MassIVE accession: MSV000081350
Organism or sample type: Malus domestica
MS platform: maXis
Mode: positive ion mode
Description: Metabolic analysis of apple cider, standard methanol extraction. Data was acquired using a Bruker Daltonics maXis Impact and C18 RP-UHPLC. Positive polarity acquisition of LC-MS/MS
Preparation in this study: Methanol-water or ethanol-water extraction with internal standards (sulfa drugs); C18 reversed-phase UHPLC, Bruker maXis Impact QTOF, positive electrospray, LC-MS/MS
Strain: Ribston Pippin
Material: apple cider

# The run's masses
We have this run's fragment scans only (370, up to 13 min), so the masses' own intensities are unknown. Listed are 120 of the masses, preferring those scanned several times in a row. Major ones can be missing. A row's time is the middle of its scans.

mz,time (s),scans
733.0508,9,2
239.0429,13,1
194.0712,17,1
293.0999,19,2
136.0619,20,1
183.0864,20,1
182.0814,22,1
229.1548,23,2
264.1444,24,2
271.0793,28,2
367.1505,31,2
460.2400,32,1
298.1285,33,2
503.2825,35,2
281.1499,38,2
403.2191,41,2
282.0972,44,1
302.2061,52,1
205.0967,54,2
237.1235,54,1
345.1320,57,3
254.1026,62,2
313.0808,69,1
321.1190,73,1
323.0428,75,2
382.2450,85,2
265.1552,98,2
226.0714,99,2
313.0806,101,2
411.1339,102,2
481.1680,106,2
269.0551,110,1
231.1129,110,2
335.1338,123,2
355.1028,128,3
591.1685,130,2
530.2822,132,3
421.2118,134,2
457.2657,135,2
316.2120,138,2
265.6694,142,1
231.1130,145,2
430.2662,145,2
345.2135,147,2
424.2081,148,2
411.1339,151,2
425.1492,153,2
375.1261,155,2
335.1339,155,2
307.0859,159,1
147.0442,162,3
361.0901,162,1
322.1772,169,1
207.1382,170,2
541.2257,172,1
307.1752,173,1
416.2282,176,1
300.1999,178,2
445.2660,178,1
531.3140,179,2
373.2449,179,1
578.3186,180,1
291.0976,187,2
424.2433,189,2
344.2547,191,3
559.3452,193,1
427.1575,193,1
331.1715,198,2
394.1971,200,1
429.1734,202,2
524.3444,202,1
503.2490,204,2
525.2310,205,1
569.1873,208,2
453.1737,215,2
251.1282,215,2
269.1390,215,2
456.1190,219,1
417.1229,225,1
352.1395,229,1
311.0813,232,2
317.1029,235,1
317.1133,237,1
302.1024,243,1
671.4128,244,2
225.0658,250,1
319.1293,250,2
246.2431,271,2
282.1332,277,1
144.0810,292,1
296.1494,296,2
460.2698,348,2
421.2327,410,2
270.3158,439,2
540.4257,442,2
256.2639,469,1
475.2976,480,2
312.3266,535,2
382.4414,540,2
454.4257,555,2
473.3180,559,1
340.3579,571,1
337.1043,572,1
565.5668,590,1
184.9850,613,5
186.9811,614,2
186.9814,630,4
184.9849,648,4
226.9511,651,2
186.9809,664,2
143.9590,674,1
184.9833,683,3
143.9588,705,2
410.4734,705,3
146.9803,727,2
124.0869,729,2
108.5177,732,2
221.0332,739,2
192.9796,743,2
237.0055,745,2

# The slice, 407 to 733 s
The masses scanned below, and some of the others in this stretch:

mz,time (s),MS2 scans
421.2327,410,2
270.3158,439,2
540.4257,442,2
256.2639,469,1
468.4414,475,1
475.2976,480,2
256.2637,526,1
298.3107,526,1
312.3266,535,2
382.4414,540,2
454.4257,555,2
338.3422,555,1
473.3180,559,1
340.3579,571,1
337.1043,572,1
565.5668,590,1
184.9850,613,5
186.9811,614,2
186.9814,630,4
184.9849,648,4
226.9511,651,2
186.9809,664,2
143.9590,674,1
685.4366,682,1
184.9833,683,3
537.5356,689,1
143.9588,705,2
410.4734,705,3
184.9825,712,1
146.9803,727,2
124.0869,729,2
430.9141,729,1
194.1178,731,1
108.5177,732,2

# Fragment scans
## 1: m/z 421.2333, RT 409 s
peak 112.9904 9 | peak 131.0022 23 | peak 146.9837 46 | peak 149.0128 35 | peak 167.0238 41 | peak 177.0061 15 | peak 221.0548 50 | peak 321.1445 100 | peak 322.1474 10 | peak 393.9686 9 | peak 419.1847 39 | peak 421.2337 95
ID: [M+Na]+ of C18H39O7P, probably Tri(butoxyethyl)phosphate, CCCCOCCOP(=O)(OCCOCCCC)OCCOCCCC.
Possible structures for C18H39O7P [M+Na]+ (probability):
  Tri(butoxyethyl)phosphate, CCCCOCCOP(=O)(OCCOCCCC)OCCOCCCC, p=0.90
  none of these, p=0.10
Peak assignments:
  m/z 146.9837 C4H4O4P+
  m/z 221.0548 C6H15NaO5P+
  m/z 321.1445 C12H27NaO6P+
  m/z 421.2337 C18H39NaO7P+ (precursor)

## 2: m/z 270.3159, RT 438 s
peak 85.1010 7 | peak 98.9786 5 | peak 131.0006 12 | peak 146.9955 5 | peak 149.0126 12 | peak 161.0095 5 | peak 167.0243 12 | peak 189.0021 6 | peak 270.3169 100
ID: Ion formula probably C18H40N+.

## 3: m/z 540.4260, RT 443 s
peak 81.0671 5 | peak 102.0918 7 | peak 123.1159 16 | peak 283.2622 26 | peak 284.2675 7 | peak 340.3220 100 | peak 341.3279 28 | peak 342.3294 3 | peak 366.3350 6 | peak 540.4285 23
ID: Ion C31H58NO6+, likely [M+H]+ of C31H57NO6; structure open.
Possible structures for C31H57NO6 [M+H]+ (probability):
  CCCCCCCCCCCCCCCC(=O)OCCN1C(C)(C)CC(OC(=O)CCC(=O)O)CC1(C)C (in silico), p=0.23
  none of these, p=0.77
Peak assignments:
  m/z 102.0918 C5H12NO+
  m/z 340.3220 C21H42NO2+
  m/z 540.4285 C31H58NO6+ (precursor)

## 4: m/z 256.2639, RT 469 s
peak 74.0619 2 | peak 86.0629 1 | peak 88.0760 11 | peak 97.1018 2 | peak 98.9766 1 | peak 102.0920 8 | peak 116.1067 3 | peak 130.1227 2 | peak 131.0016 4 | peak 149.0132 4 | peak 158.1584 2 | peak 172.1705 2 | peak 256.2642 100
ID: Ion C16H34NO+, likely [M+H]+ of C16H33NO; structure open.
Peak assignments:
  m/z 88.0760 C4H10NO+
  m/z 97.1018 C7H13+
  m/z 102.0920 C5H12NO+
  m/z 116.1067 C6H14NO+
  m/z 130.1227 C7H16NO+
  m/z 172.1705 C10H22NO+ (loss of C6H12)
  m/z 256.2642 C16H34NO+ (precursor)

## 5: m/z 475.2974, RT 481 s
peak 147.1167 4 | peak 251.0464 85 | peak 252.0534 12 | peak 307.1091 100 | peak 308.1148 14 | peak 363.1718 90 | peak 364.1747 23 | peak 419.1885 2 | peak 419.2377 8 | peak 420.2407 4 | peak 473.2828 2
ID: Ion C28H44O4P+, likely [M+H]+ of C28H43O4P; structure open.
Peak assignments:
  m/z 147.1167 C11H15+
  m/z 251.0464 C12H12O4P+
  m/z 307.1091 C16H20O4P+
  m/z 363.1718 C20H28O4P+

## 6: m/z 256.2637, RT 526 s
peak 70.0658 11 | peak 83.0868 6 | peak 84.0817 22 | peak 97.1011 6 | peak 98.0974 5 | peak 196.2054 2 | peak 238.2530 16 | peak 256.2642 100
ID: Ion C16H34NO+, likely [M+H]+ of C16H33NO; structure open.
Peak assignments:
  m/z 70.0658 C4H8N+
  m/z 84.0817 C5H10N+
  m/z 97.1011 C7H13+
  m/z 98.0974 C6H12N+
  m/z 196.2054 C13H26N+ (loss of C3H8O)
  m/z 238.2530 C16H32N+ (loss of H2O)
  m/z 256.2642 C16H34NO+ (precursor)

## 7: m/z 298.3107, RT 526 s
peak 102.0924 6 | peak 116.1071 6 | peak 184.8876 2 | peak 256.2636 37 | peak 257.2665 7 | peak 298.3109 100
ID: Ion C19H40NO+, likely [M+H]+ of C19H39NO; structure open.
Peak assignments:
  m/z 102.0924 C5H12NO+
  m/z 116.1071 C6H14NO+
  m/z 256.2636 C16H34NO+ (loss of C3H6)
  m/z 298.3109 C19H40NO+ (precursor)

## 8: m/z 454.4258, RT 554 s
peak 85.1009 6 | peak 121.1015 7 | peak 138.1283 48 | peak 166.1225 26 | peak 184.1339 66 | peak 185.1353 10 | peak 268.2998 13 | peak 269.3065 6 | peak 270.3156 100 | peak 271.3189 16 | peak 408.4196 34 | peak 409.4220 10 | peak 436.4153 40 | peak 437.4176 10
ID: Tentatively 10-(octadecylamino)-10-oxodecanoic acid, CCCCCCCCCCCCCCCCCCNC(=O)CCCCCCCCC(=O)O or a related isomer (C28H55NO3, [M+H]+). Likely class: Fatty Acyls.
Peak assignments:
  m/z 85.1009 C6H13+
  m/z 121.1015 C9H13+
  m/z 138.1283 C9H16N+
  m/z 166.1225 C10H16NO+
  m/z 184.1339 C10H18NO2+
  m/z 268.2998 C18H38N+
  m/z 270.3156 C18H40N+
  m/z 408.4196 C27H54NO+ (loss of CH2O2)
  m/z 436.4153 C28H54NO2+ (loss of H2O)

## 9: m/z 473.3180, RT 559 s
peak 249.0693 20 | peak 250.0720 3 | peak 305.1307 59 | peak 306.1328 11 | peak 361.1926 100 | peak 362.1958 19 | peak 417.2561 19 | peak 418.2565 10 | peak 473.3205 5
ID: Ion C29H46O3P+, likely [M+H]+ of C29H45O3P; structure open.
Possible structures for C29H45O3P [M+H]+ (probability):
  CC(C)(C)c1ccc(OP(C)(=O)Oc2ccc(C(C)(C)C)cc2C(C)(C)C)c(C(C)(C)C)c1, p=0.25
  bis(2,4-ditert-butylphenyl) methyl phosphite, COP(Oc1ccc(C(C)(C)C)cc1C(C)(C)C)Oc1ccc(C(C)(C)C)cc1C(C)(C)C, p=0.14
  Cc1cc(C(C)(C)C)c(OP(O)Oc2ccc(C(C)(C)C)cc2C(C)(C)C)c(C(C)(C)C)c1, p=0.11
  none of these, p=0.50
Peak assignments:
  m/z 305.1307 C17H22O3P+
  m/z 361.1926 C21H30O3P+
  m/z 417.2561 C25H38O3P+ (loss of C4H8)
  m/z 473.3205 C29H46O3P+ (precursor)

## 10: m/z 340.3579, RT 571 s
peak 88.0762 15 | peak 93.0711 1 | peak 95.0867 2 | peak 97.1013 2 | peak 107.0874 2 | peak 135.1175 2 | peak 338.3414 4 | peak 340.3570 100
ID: Ion C22H46NO+, likely [M+H]+ of C22H45NO; structure open.
Possible structures for C22H45NO [M+H]+ (probability):
  4-octadecylmorpholine, CCCCCCCCCCCCCCCCCCN1CCOCC1, p=0.09
  Docosanamide, CCCCCCCCCCCCCCCCCCCCCC(N)=O, p=0.05
  none of these, p=0.86
Peak assignments:
  m/z 88.0762 C4H10NO+
  m/z 97.1013 C7H13+
  m/z 135.1175 C10H15+
  m/z 340.3570 C22H46NO+ (precursor)

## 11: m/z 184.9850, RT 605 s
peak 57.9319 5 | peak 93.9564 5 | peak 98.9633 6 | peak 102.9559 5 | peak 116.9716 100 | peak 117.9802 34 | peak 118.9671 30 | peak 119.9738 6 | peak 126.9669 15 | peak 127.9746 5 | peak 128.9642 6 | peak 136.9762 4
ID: Likely inorganic or metal-containing ion.

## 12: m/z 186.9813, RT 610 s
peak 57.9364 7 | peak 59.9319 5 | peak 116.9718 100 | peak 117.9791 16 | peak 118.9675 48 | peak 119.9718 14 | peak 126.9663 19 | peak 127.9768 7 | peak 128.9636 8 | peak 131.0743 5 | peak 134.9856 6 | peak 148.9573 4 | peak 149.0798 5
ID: Likely inorganic or metal-containing ion.

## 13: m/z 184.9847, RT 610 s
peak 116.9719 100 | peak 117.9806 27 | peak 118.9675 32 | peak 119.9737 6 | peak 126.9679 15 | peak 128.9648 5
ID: Likely inorganic or metal-containing ion.

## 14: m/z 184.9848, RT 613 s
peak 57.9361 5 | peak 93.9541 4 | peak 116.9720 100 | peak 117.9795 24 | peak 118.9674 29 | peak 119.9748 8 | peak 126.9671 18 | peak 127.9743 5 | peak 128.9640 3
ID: Likely inorganic or metal-containing ion.

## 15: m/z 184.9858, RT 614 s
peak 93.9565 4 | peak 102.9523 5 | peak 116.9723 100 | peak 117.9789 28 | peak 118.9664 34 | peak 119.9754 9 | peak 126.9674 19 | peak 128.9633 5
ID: Likely inorganic or metal-containing ion.

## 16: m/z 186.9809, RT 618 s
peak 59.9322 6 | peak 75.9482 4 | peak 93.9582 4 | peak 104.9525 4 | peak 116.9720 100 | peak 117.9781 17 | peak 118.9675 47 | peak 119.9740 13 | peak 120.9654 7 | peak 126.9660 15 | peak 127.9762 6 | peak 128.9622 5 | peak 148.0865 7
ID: Likely inorganic or metal-containing ion.

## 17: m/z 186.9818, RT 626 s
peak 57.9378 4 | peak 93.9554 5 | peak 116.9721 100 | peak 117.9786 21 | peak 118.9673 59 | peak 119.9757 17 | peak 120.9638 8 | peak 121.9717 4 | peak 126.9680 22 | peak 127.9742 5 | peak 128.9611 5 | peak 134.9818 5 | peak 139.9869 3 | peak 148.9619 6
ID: Likely inorganic or metal-containing ion.

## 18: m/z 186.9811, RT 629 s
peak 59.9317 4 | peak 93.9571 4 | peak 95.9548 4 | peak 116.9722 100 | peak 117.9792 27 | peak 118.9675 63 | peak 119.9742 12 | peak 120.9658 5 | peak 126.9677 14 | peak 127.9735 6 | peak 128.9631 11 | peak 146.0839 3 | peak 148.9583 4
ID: Likely inorganic or metal-containing ion.

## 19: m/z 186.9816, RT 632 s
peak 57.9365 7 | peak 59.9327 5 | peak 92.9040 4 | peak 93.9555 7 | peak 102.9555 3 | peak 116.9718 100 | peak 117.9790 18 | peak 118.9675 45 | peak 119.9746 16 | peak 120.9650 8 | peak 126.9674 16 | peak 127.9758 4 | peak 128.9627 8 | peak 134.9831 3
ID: Likely inorganic or metal-containing ion.

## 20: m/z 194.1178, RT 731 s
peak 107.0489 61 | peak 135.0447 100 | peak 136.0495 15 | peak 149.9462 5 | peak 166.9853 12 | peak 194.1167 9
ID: Ion formula C11H16NO2+; adduct and structure open.
Possible structures (probability):
  (4-carboxyphenyl)methyl-trimethylazanium, C[N+](C)(C)Cc1ccc(C(=O)O)cc1 as [M]+, p=0.14
  2-phenyl-2-(trimethylazaniumyl)acetate, C[N+](C)(C)C(C(=O)[O-])c1ccccc1 as [M+H]+, p=0.03
  C[N+](C)(C)CC(=O)c1ccc(O)cc1 as [M]+ (in silico), p=0.03
  none of these, p=0.80
Peak assignments:
  m/z 107.0489 C7H7O+ (loss of C4H9NO)
  m/z 135.0447 C8H7O2+ (loss of C3H9N)
  m/z 194.1167 C11H16NO2+ (precursor)

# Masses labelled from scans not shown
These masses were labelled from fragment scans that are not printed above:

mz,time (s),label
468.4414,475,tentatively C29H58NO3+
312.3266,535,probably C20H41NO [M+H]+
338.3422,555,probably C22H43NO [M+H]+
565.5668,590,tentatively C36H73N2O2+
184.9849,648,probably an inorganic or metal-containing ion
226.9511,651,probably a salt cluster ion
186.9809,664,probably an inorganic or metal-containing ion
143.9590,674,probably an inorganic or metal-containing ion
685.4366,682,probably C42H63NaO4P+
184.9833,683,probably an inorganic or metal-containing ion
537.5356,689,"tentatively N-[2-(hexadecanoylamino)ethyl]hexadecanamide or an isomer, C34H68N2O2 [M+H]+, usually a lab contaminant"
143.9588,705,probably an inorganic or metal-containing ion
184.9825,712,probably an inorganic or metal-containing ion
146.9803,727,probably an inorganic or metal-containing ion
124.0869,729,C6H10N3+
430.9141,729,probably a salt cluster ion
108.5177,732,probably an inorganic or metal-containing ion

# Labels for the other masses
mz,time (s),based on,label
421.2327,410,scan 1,"likely Tri(butoxyethyl)phosphate, C18H39O7P [M+Na]+, usually a lab contaminant"
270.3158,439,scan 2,tentatively C18H40N+
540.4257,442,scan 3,probably C31H57NO6 [M+H]+
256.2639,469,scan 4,probably C16H33NO [M+H]+
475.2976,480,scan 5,probably C28H43O4P [M+H]+
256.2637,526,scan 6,probably C16H33NO [M+H]+
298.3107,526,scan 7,probably C19H39NO [M+H]+
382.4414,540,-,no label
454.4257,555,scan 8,"tentatively 10-(octadecylamino)-10-oxodecanoic acid or an isomer, C28H55NO3 [M+H]+, usually a lab contaminant"
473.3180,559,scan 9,probably C29H45O3P [M+H]+
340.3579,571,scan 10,probably C22H45NO [M+H]+
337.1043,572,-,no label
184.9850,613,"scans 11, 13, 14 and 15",probably an inorganic or metal-containing ion
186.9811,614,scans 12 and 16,probably an inorganic or metal-containing ion
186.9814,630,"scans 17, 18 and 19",probably an inorganic or metal-containing ion
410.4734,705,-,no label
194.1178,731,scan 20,C11H16NO2+